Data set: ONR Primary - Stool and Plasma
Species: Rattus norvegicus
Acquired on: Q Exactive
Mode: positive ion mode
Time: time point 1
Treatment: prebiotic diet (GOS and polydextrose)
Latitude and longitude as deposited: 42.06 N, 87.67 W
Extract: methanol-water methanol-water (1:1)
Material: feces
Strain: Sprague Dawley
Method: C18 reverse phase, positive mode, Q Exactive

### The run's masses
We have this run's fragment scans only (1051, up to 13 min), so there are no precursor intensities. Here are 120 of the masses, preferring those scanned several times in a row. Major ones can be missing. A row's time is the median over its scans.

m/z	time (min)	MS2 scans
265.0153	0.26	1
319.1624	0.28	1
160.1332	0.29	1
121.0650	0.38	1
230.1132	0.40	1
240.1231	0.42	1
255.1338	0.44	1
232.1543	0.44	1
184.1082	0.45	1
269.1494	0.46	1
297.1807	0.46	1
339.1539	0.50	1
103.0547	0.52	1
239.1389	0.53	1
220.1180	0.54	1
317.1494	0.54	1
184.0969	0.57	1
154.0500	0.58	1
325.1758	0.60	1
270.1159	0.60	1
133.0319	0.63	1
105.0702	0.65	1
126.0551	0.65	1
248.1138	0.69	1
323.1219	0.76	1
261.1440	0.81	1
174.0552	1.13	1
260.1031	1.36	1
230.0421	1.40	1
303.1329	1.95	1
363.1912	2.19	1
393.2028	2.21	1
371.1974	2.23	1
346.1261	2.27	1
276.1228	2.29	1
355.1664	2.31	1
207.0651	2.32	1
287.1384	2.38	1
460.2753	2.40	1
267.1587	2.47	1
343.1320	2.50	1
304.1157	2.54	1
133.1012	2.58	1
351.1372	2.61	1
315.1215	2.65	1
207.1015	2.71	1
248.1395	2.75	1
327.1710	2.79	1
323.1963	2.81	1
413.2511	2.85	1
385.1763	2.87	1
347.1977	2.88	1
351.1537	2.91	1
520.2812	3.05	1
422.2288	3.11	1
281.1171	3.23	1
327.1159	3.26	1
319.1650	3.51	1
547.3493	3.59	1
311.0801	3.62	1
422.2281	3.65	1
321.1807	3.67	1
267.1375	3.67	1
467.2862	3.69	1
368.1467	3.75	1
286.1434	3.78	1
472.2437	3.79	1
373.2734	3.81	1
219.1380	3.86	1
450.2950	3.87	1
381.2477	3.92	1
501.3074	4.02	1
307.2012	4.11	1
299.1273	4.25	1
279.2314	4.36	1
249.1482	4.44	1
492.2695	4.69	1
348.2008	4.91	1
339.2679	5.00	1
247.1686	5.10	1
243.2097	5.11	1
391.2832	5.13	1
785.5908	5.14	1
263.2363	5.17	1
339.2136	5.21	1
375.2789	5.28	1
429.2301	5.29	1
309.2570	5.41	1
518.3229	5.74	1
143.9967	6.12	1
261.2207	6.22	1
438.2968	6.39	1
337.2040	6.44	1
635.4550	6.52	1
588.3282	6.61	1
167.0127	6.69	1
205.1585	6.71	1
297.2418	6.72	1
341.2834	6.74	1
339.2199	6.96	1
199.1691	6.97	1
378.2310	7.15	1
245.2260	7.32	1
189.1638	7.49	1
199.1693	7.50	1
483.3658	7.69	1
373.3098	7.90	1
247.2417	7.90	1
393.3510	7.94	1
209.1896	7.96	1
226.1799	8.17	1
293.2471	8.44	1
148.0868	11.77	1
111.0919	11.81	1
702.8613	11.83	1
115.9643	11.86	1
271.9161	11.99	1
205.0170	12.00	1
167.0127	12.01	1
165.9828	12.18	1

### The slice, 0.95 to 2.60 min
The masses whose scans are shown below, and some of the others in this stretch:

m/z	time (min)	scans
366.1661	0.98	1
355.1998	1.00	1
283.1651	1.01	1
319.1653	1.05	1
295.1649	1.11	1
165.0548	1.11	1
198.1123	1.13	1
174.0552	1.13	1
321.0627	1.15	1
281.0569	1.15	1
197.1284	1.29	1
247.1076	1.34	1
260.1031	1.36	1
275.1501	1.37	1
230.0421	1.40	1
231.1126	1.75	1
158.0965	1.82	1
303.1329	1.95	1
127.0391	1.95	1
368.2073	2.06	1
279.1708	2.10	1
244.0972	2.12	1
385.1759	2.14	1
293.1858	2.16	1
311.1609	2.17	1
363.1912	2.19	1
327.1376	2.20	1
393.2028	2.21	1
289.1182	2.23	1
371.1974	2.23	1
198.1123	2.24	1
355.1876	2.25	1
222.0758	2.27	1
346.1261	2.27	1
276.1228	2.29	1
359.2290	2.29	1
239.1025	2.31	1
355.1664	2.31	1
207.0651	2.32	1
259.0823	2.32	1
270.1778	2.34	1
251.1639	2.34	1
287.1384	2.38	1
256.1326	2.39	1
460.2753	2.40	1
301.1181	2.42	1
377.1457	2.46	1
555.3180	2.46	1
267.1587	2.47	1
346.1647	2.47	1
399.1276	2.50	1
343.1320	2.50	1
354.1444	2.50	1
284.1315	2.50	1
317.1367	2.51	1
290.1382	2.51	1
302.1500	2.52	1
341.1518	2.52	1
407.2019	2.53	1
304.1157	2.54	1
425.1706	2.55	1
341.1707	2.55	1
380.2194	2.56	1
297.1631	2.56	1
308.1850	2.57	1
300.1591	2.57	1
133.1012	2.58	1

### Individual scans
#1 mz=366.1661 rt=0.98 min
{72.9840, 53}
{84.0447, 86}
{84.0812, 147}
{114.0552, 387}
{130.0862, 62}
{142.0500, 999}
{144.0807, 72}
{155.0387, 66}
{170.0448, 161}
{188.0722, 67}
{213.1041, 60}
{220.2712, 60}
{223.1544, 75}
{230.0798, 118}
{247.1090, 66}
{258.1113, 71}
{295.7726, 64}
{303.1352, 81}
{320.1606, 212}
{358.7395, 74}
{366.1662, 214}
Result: Neutral losses: CH2O2 to 320.1606. By mass alone: 144.0807 C10H10N+, 142.0500 C6H8NO3+, 114.0552 C5H8NO2+, 84.0812 C5H10N+, 84.0447 C4H6NO+.

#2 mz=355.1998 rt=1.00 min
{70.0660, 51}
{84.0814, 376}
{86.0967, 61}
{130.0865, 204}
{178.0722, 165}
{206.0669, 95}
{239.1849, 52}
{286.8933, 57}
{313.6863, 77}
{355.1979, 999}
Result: By mass alone: 130.0865 C6H12NO2+, 86.0967 C5H12N+, 84.0814 C5H10N+.

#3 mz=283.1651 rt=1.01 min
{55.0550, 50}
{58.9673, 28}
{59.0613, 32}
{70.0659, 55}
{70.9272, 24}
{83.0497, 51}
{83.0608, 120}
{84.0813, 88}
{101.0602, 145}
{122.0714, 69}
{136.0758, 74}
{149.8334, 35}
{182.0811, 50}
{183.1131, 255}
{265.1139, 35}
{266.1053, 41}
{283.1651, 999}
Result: Ion formula C14H23N2O4+; adduct and structure open. This ion alone may not settle the call.
Assigned peaks: 283.1651 = C14H23N2O4+ precursor; 183.1131 = C9H15N2O2+; 182.0811 = C9H12NO3+; 136.0758 = C8H10NO+; 101.0602 = C5H9O2+; 84.0813 = C5H10N+; 83.0608 = C4H7N2+; 83.0497 = C5H7O+; 70.0659 = C4H8N+; 59.0613 = C2H7N2+; 55.0550 = C4H7+

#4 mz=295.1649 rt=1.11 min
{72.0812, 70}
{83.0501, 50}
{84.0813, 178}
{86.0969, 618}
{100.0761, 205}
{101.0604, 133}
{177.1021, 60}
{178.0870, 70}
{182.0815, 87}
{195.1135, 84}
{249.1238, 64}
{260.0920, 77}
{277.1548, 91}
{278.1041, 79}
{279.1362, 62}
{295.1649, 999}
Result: C15H23N2O4+; most likely C15H22N2O4 as [M+H]+. No structure assigned.
Ranked candidates for C15H22N2O4 [M+H]+: 2-(6-aminohexanoylamino)-3-(4-hydroxyphenyl)propanoic acid, NCCCCCC(=O)NC(Cc1ccc(O)cc1)C(=O)O: 0.06; H-Leu-Tyr-OH, CC(C)CC(N)C(=O)NC(Cc1ccc(O)cc1)C(=O)O: 0.04; not listed: 0.90
Assigned peaks: 295.1649 = C15H23N2O4+ precursor; 277.1548 = C15H21N2O3+ (H2O lost); 249.1238 = C13H17N2O3+ (C2H6O lost); 195.1135 = C10H15N2O2+; 182.0815 = C9H12NO3+; 178.0870 = C10H12NO2+; 177.1021 = C10H13N2O+; 101.0604 = C5H9O2+; 100.0761 = C5H10NO+; 86.0969 = C5H12N+; 84.0813 = C5H10N+; 83.0501 = C5H7O+; 72.0812 = C4H10N+

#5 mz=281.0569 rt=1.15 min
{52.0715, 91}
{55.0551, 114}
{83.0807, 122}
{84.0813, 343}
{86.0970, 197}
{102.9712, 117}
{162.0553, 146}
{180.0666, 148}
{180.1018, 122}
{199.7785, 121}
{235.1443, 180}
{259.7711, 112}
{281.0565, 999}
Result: Ion formula C10H14N2NaO4S+; adduct and structure open. This ion alone may not settle the call.
Assigned peaks: 281.0565 = C10H14N2NaO4S+ precursor; 180.1018 = C10H14NO2+; 180.0666 = C9H10NO3+; 162.0553 = C9H8NO2+; 86.0970 = C5H12N+; 84.0813 = C5H10N+; 55.0551 = C4H7+

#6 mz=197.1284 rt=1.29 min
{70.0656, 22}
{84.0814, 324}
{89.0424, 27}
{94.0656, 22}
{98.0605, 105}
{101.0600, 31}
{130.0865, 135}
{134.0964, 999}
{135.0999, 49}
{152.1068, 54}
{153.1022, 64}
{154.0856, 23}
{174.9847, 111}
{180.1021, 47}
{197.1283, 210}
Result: Ion formula C10H17N2O2+; adduct and structure open. Class: Carboxylic acids and derivatives.
Assigned peaks: 197.1283 = C10H17N2O2+ precursor; 180.1021 = C10H14NO2+ (NH3 lost); 153.1022 = C8H13N2O+ (C2H4O lost); 152.1068 = C9H14NO+ (CH3NO lost); 134.0964 = C9H12N+ (CH5NO2 lost); 130.0865 = C6H12NO2+ (C4H5N lost); 98.0605 = C5H8NO+ (C5H9NO lost); 84.0814 = C5H10N+

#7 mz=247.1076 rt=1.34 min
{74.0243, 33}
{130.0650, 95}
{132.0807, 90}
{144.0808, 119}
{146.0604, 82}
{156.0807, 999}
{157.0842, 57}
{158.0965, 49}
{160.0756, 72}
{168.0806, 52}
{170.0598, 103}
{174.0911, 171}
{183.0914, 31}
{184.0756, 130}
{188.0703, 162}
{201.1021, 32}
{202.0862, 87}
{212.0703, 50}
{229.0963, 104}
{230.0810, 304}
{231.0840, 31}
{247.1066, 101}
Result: C13H15N2O3+; most likely C13H14N2O3 as [M+H]+. No structure assigned.
Ranked candidates for C13H14N2O3 [M+H]+: O=C(O)C1Cc2c([nH]c3ccccc23)C(CO)N1: 0.43; 2-amino-5-(1H-indol-3-yl)-4-oxopentanoic acid, NC(CC(=O)Cc1c[nH]c2ccccc12)C(=O)O: 0.04; not listed: 0.53
Assigned peaks: 247.1066 = C13H15N2O3+ precursor; 230.0810 = C13H12NO3+ (NH3 lost); 212.0703 = C13H10NO2+ (H2O + NH3 lost); 202.0862 = C12H12NO2+ (CH3NO lost); 188.0703 = C11H10NO2+ (C2H5NO lost); 184.0756 = C12H10NO+ (CH5NO2 lost); 174.0911 = C11H12NO+ (C2H3NO2 lost); 170.0598 = C11H8NO+ (C2H7NO2 lost); 168.0806 = C12H10N+ (CH5NO3 lost); 160.0756 = C10H10NO+ (C3H5NO2 lost); 158.0965 = C11H12N+ (C2H3NO3 lost); 156.0807 = C11H10N+ (C2H5NO3 lost); 146.0604 = C9H8NO+; 144.0808 = C10H10N+; 132.0807 = C9H10N+; 130.0650 = C9H8N+

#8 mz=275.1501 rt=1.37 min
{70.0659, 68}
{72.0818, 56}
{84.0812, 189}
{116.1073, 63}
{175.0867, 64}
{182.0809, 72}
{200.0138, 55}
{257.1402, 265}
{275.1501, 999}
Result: Best ion formula, uncertain: C14H19N4O2+.
Assigned peaks: 275.1501 = C14H19N4O2+ precursor; 257.1402 = C14H17N4O+ (H2O lost); 182.0809 = C7H10N4O2+•; 175.0867 = C10H11N2O+; 116.1073 = C6H14NO+; 84.0812 = C5H10N+; 72.0818 = C4H10N+; 70.0659 = C4H8N+

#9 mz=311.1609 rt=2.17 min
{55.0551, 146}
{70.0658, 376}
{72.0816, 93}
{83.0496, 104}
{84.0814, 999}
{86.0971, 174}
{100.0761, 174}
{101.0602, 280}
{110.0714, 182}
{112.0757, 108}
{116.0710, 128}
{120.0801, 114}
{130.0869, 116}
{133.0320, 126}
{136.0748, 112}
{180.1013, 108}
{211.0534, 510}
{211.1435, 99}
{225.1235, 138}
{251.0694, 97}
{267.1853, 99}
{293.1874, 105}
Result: By mass alone: 130.0869 C6H12NO2+, 116.0710 C5H10NO2+, 112.0757 C6H10NO+, 110.0714 C5H8N3+, 101.0602 C5H9O2+, 100.0761 C5H10NO+, 86.0971 C5H12N+, 84.0814 C5H10N+, 83.0496 C5H7O+, 72.0816 C4H10N+, 70.0658 C4H8N+.

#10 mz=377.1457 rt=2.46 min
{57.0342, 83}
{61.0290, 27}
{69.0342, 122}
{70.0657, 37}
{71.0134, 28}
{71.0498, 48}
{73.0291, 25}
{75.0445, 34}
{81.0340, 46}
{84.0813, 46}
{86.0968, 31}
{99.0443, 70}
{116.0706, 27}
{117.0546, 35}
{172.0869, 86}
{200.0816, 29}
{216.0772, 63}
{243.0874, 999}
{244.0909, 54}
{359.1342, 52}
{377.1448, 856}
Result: Riboflavin, C17H20N4O6, [M+H]+, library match (level 2). SMILES Cc1cc2nc3c(O)nc(=O)nc-3n(CC(O)C(O)C(O)CO)c2cc1C. Belongs to Organoheterocyclic compounds / Pteridines and derivatives.
Assigned peaks: 377.1448 = C17H21N4O6+ precursor; 359.1342 = C17H19N4O5+ (H2O lost); 216.0772 = C11H10N3O2+; 200.0816 = C11H10N3O+; 172.0869 = C10H10N3+; 117.0546 = C5H9O3+; 99.0443 = C5H7O2+; 81.0340 = C5H5O+; 75.0445 = C3H7O2+; 73.0291 = C3H5O2+; 71.0498 = C4H7O+; 71.0134 = C3H3O2+; 69.0342 = C4H5O+; 61.0290 = C2H5O2+; 57.0342 = C3H5O+

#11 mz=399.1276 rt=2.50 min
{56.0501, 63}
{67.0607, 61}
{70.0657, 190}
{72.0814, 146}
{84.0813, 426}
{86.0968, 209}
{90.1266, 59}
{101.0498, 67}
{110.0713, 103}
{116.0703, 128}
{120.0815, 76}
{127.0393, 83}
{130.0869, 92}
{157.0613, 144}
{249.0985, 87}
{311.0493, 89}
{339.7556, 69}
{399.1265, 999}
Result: Elutes with scan 10, and the two masses fit one molecule, C17H20N4O6, as [M+H]+ there and [M+Na]+ here. Tentatively Riboflavin, Cc1cc2nc3c(=O)[nH]c(=O)nc-3n(CC(O)C(O)C(O)CO)c2cc1C (C17H20N4O6, [M+Na]+).
Ranked candidates for C17H20N4O6 [M+Na]+: Riboflavin, Cc1cc2nc3c(=O)[nH]c(=O)nc-3n(CC(O)C(O)C(O)CO)c2cc1C: 0.69; not listed: 0.31
Assigned peaks: 399.1265 = C17H20N4NaO6+ precursor; 249.0985 = C11H13N4O3+; 157.0613 = C6H9N2O3+; 130.0869 = C6H12NO2+; 127.0393 = C6H7O3+; 120.0815 = C8H10N+; 116.0703 = C5H10NO2+; 110.0713 = C5H8N3+; 86.0968 = C5H12N+; 84.0813 = C5H10N+; 72.0814 = C4H10N+; 70.0657 = C4H8N+; 56.0501 = C3H6N+

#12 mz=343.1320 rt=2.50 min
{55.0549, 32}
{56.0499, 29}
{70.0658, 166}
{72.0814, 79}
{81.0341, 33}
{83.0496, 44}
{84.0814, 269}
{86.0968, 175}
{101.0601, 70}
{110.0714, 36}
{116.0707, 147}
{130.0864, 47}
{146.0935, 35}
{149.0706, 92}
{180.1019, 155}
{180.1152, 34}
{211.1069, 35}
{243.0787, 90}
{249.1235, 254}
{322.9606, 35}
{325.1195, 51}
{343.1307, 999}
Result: Tentative formulas, best first: C15H23N2O5S+, score 0.31. By mass alone: 130.0864 C6H12NO2+, 116.0707 C5H10NO2+, 110.0714 C5H8N3+, 101.0601 C5H9O2+, 86.0968 C5H12N+, 84.0814 C5H10N+, 83.0496 C5H7O+, 81.0341 C5H5O+, 72.0814 C4H10N+, 70.0658 C4H8N+, 56.0499 C3H6N+, 55.0549 C4H7+.

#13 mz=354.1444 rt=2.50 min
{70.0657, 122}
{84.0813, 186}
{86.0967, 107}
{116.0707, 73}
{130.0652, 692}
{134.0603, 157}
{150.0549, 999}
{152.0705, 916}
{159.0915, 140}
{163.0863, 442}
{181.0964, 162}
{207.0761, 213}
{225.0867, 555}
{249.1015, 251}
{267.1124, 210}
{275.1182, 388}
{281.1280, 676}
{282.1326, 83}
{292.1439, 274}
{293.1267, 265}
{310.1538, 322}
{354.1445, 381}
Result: C19H20N3O4+; most likely C19H19N3O4 as [M+H]+. No structure assigned.
Ranked candidates for C19H19N3O4 [M+H]+: Cc1ncc(CO)c(C2NC(C(=O)O)Cc3c2[nH]c2ccccc32)c1O: 0.46; Cc1ncc(CO)c(C=NC(Cc2c[nH]c3ccccc23)C(=O)O)c1O: 0.09; O=C(O)C1=CC(=CC=NC(Cc2c[nH]c3ccccc23)C(=O)O)CCN1: 0.03; not listed: 0.42
Assigned peaks: 354.1445 = C19H20N3O4+ precursor; 292.1439 = C18H18N3O+ (CH2O3 lost); 281.1280 = C17H17N2O2+ (C2H3NO2 lost); 275.1182 = C18H15N2O+ (CH5NO3 lost); 267.1124 = C16H15N2O2+ (C3H5NO2 lost); 249.1015 = C16H13N2O+; 225.0867 = C10H13N2O4+; 207.0761 = C10H11N2O3+; 163.0863 = C9H11N2O+; 159.0915 = C10H11N2+; 152.0705 = C8H10NO2+; 150.0549 = C8H8NO2+; 134.0603 = C8H8NO+; 130.0652 = C9H8N+; 116.0707 = C5H10NO2+; 86.0967 = C5H12N+; 84.0813 = C5H10N+; 70.0657 = C4H8N+

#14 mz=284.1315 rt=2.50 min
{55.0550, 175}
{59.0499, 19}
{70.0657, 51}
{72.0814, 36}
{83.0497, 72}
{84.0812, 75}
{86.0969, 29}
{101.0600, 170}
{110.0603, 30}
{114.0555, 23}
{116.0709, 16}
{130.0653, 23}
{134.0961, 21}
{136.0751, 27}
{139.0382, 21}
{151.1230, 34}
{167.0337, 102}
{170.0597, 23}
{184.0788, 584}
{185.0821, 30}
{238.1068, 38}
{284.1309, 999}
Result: Tentative formulas, best first: C14H22NO3S+, score 0.66. The first would be C14H21NO3S as [M+H]+. Assuming C14H22NO3S+: assigned product ions: 184.0788 C9H14NOS+, 136.0751 C8H10NO+, 110.0603 C6H8NO+, 101.0600 C5H9O2+, 86.0969 C5H12N+, 84.0812 C5H10N+, 83.0497 C5H7O+, 72.0814 C4H10N+, 70.0657 C4H8N+, 55.0550 C4H7+.

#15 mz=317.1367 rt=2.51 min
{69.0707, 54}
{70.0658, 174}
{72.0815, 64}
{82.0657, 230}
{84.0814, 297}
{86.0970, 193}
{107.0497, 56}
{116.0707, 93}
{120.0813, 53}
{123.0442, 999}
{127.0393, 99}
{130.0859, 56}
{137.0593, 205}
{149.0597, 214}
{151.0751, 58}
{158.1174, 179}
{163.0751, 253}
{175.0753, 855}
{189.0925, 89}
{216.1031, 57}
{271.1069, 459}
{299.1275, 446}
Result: Neutral losses: H2O to 299.1275. By mass alone: 127.0393 C6H7O3+, 123.0442 C7H7O2+, 120.0813 C8H10N+, 116.0707 C5H10NO2+, 107.0497 C7H7O+, 86.0970 C5H12N+, 84.0814 C5H10N+, 82.0657 C5H8N+, 72.0815 C4H10N+, 70.0658 C4H8N+, 69.0707 C5H9+.

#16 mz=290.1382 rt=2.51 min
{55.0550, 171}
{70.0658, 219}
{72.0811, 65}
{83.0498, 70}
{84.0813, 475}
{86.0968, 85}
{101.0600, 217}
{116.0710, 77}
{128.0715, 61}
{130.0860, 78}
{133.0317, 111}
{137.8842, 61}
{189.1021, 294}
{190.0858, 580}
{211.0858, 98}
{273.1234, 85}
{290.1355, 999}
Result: By mass alone: 128.0715 C6H10NO2+, 116.0710 C5H10NO2+, 101.0600 C5H9O2+, 86.0968 C5H12N+, 84.0813 C5H10N+, 83.0498 C5H7O+, 72.0811 C4H10N+, 70.0658 C4H8N+, 55.0550 C4H7+.

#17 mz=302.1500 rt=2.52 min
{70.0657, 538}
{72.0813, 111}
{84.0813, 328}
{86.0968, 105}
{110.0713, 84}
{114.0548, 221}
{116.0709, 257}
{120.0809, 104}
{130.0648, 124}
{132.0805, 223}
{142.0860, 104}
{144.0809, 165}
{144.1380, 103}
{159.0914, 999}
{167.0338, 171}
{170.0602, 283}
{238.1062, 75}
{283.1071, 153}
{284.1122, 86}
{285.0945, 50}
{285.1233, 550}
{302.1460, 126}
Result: Likely trp-pro, NC(Cc1c[nH]c2ccccc12)C(=O)N1CCCC1C(=O)O or a close isomer (C16H19N3O3, [M+H]+). Class: Carboxylic acids and derivatives.
Assigned peaks: 285.1233 = C16H17N2O3+ (NH3 lost); 170.0602 = C11H8NO+; 159.0914 = C10H11N2+; 144.0809 = C10H10N+; 142.0860 = C7H12NO2+; 132.0805 = C9H10N+; 130.0648 = C9H8N+; 120.0809 = C8H10N+; 116.0709 = C5H10NO2+; 114.0548 = C5H8NO2+; 110.0713 = C5H8N3+; 86.0968 = C5H12N+; 84.0813 = C5H10N+; 72.0813 = C4H10N+; 70.0657 = C4H8N+

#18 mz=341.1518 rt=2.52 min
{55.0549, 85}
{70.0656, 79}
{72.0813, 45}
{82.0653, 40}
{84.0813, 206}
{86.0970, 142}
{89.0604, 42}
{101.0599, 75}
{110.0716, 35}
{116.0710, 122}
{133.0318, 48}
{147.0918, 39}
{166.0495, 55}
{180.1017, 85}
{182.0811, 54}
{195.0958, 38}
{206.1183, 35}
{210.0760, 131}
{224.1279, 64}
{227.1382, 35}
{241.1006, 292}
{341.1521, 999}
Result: Tentative formulas, best first: C16H25N2O4S+, score 0.17. By mass alone: 147.0918 C9H11N2+, 116.0710 C5H10NO2+, 110.0716 C5H8N3+, 101.0599 C5H9O2+, 89.0604 C4H9O2+, 86.0970 C5H12N+, 84.0813 C5H10N+, 82.0653 C5H8N+, 72.0813 C4H10N+, 70.0656 C4H8N+, 55.0549 C4H7+.

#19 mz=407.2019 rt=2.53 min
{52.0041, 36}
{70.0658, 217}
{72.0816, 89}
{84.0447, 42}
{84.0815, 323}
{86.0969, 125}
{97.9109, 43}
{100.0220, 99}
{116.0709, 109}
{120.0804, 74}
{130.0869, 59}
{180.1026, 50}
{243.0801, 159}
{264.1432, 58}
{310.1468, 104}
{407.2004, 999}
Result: By mass alone: 130.0869 C6H12NO2+, 120.0804 C8H10N+, 116.0709 C5H10NO2+, 86.0969 C5H12N+, 84.0815 C5H10N+, 84.0447 C4H6NO+, 72.0816 C4H10N+, 70.0658 C4H8N+.

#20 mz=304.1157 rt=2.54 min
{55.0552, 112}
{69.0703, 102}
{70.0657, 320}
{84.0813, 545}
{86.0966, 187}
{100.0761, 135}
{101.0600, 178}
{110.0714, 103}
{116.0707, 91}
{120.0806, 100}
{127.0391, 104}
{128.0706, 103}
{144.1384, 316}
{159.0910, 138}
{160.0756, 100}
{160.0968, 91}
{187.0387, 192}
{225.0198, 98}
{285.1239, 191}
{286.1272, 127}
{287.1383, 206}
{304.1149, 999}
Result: Best ion formula, uncertain: C14H19NNaO5+. This ion alone may not settle the call.
Assigned peaks: 304.1149 = C14H19NNaO5+ precursor; 187.0387 = C11H7O3+; 160.0968 = C7H14NO3+; 160.0756 = C10H10NO+; 128.0706 = C6H10NO2+; 127.0391 = C6H7O3+; 120.0806 = C8H10N+; 116.0707 = C5H10NO2+; 101.0600 = C5H9O2+; 100.0761 = C5H10NO+; 86.0966 = C5H12N+; 84.0813 = C5H10N+; 70.0657 = C4H8N+; 69.0703 = C5H9+; 55.0552 = C4H7+

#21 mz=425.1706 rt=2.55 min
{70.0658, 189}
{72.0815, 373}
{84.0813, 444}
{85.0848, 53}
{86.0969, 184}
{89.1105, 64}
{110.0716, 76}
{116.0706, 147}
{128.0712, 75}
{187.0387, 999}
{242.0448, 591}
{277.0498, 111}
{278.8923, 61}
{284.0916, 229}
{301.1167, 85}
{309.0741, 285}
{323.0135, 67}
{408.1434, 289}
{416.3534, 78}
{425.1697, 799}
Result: C23H25N2O6+; most likely C23H24N2O6 as [M+H]+. No structure assigned.
Assigned peaks: 425.1697 = C23H25N2O6+ precursor; 408.1434 = C23H22NO6+ (NH3 lost); 284.0916 = C16H14NO4+; 277.0498 = C17H9O4+; 242.0448 = C13H8NO4+; 187.0387 = C11H7O3+; 128.0712 = C6H10NO2+; 116.0706 = C5H10NO2+; 86.0969 = C5H12N+; 84.0813 = C5H10N+; 72.0815 = C4H10N+; 70.0658 = C4H8N+

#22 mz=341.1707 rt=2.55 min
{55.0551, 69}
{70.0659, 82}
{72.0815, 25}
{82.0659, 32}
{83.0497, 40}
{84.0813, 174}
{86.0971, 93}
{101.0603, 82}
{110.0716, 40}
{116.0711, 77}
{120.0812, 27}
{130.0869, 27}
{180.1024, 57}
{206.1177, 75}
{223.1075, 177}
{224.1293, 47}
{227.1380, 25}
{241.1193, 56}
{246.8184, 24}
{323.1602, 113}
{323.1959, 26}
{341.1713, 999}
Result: Best ion formula, uncertain: C16H25N2O6+. The call may need more than this one scan.
Assigned peaks: 341.1713 = C16H25N2O6+ precursor; 323.1602 = C16H23N2O5+ (H2O lost); 241.1193 = C11H17N2O4+; 224.1293 = C12H18NO3+; 223.1075 = C11H15N2O3+; 206.1177 = C12H16NO2+; 180.1024 = C10H14NO2+; 130.0869 = C6H12NO2+; 120.0812 = C8H10N+; 116.0711 = C5H10NO2+; 101.0603 = C5H9O2+; 86.0971 = C5H12N+; 84.0813 = C5H10N+; 83.0497 = C5H7O+; 82.0659 = C5H8N+; 72.0815 = C4H10N+; 70.0659 = C4H8N+; 55.0551 = C4H7+

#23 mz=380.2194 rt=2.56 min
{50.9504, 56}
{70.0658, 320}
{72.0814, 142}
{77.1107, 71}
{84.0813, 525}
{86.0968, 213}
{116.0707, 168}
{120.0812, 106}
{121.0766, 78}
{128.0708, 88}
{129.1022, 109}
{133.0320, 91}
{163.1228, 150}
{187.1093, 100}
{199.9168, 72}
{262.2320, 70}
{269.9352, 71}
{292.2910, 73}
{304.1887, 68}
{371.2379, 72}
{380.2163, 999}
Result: By mass alone: 163.1228 C10H15N2+, 129.1022 C6H13N2O+, 128.0708 C6H10NO2+, 121.0766 C7H9N2+, 120.0812 C8H10N+, 116.0707 C5H10NO2+, 86.0968 C5H12N+, 84.0813 C5H10N+, 72.0814 C4H10N+, 70.0658 C4H8N+.

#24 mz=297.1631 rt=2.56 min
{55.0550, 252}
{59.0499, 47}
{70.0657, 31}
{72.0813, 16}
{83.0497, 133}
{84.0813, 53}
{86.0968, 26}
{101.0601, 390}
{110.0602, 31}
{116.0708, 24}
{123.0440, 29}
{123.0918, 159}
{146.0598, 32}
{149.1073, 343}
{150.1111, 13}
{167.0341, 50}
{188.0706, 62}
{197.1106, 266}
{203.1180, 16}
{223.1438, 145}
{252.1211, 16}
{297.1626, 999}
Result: Tentative formulas, best first: C15H25N2O2S+, score 0.38. By mass alone: 149.1073 C9H13N2+, 123.0918 C7H11N2+, 116.0708 C5H10NO2+, 110.0602 C6H8NO+, 101.0601 C5H9O2+, 86.0968 C5H12N+, 84.0813 C5H10N+, 83.0497 C5H7O+, 70.0657 C4H8N+, 59.0499 C3H7O+, 55.0550 C4H7+.

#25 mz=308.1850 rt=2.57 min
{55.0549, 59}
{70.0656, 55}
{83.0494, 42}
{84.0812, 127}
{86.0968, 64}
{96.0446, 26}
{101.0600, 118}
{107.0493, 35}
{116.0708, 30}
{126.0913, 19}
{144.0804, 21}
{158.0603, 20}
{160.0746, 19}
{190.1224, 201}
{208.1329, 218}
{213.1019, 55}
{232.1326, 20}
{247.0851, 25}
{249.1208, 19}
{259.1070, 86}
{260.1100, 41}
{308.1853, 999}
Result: Best ion formula, uncertain: C17H26NO4+. This scan alone may not settle the call.
Assigned peaks: 308.1853 = C17H26NO4+ precursor; 232.1326 = C14H18NO2+ (C3H8O2 lost); 208.1329 = C12H18NO2+; 190.1224 = C12H16NO+; 158.0603 = C10H8NO+; 144.0804 = C10H10N+; 126.0913 = C7H12NO+; 116.0708 = C5H10NO2+; 107.0493 = C7H7O+; 101.0600 = C5H9O2+; 96.0446 = C5H6NO+; 86.0968 = C5H12N+; 84.0812 = C5H10N+; 83.0494 = C5H7O+; 70.0656 = C4H8N+; 55.0549 = C4H7+

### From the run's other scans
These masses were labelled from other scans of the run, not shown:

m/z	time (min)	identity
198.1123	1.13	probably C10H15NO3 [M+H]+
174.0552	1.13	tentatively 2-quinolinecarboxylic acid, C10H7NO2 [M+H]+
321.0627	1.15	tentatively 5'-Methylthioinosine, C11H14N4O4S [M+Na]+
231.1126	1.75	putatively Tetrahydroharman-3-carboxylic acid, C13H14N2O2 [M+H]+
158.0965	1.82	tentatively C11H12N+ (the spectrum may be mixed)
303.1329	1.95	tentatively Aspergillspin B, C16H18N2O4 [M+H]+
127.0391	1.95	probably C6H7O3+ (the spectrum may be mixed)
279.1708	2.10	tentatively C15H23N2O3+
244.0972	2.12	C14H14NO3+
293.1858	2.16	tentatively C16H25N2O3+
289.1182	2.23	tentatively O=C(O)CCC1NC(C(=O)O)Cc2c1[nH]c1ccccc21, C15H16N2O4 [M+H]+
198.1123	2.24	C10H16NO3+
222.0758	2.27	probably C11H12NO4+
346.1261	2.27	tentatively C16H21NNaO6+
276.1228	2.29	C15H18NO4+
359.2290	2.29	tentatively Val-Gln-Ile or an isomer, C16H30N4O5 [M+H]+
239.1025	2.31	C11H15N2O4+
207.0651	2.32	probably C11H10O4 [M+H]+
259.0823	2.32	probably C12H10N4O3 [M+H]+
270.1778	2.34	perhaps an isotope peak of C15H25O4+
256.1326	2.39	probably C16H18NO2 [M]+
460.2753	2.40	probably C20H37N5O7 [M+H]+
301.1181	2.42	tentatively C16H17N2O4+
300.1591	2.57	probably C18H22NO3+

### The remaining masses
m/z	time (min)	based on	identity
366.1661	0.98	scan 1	not assigned
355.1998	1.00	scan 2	not assigned
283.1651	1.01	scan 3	probably C14H23N2O4+
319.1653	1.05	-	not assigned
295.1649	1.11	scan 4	probably C15H22N2O4 [M+H]+
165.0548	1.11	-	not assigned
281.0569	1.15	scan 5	probably C10H14N2NaO4S+
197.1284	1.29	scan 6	C10H17N2O2+
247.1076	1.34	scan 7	probably C13H14N2O3 [M+H]+
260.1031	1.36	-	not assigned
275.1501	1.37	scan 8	tentatively C14H19N4O2+
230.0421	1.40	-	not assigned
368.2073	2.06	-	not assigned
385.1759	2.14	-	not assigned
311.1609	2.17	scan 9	not assigned
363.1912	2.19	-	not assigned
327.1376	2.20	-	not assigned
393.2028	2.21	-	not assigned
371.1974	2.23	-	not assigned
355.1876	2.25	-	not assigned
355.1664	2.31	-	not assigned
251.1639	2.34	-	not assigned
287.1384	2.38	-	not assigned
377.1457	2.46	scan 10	putatively Riboflavin, C17H20N4O6 [M+H]+
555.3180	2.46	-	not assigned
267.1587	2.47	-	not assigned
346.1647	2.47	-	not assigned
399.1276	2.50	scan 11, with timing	probably [M+Na]+ of the molecule that gives 377.1457 (putatively Riboflavin)
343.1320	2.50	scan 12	not assigned
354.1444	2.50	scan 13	probably C19H19N3O4 [M+H]+
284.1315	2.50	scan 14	not assigned
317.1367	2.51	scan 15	not assigned
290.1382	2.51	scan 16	not assigned
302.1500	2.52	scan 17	likely trp-pro or an isomer, C16H19N3O3 [M+H]+
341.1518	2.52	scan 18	not assigned
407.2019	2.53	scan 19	not assigned
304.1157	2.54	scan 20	tentatively C14H19NNaO5+
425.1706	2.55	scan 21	probably C23H24N2O6 [M+H]+
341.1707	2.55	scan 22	tentatively C16H25N2O6+
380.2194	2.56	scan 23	not assigned
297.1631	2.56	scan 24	not assigned
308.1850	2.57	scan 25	tentatively C17H26NO4+
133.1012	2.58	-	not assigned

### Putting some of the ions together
- At 2.46 min, 2 masses probably come from one molecule, putatively Riboflavin (C17H20N4O6): 377.1457 [M+H]+ and 399.1276 [M+Na]+.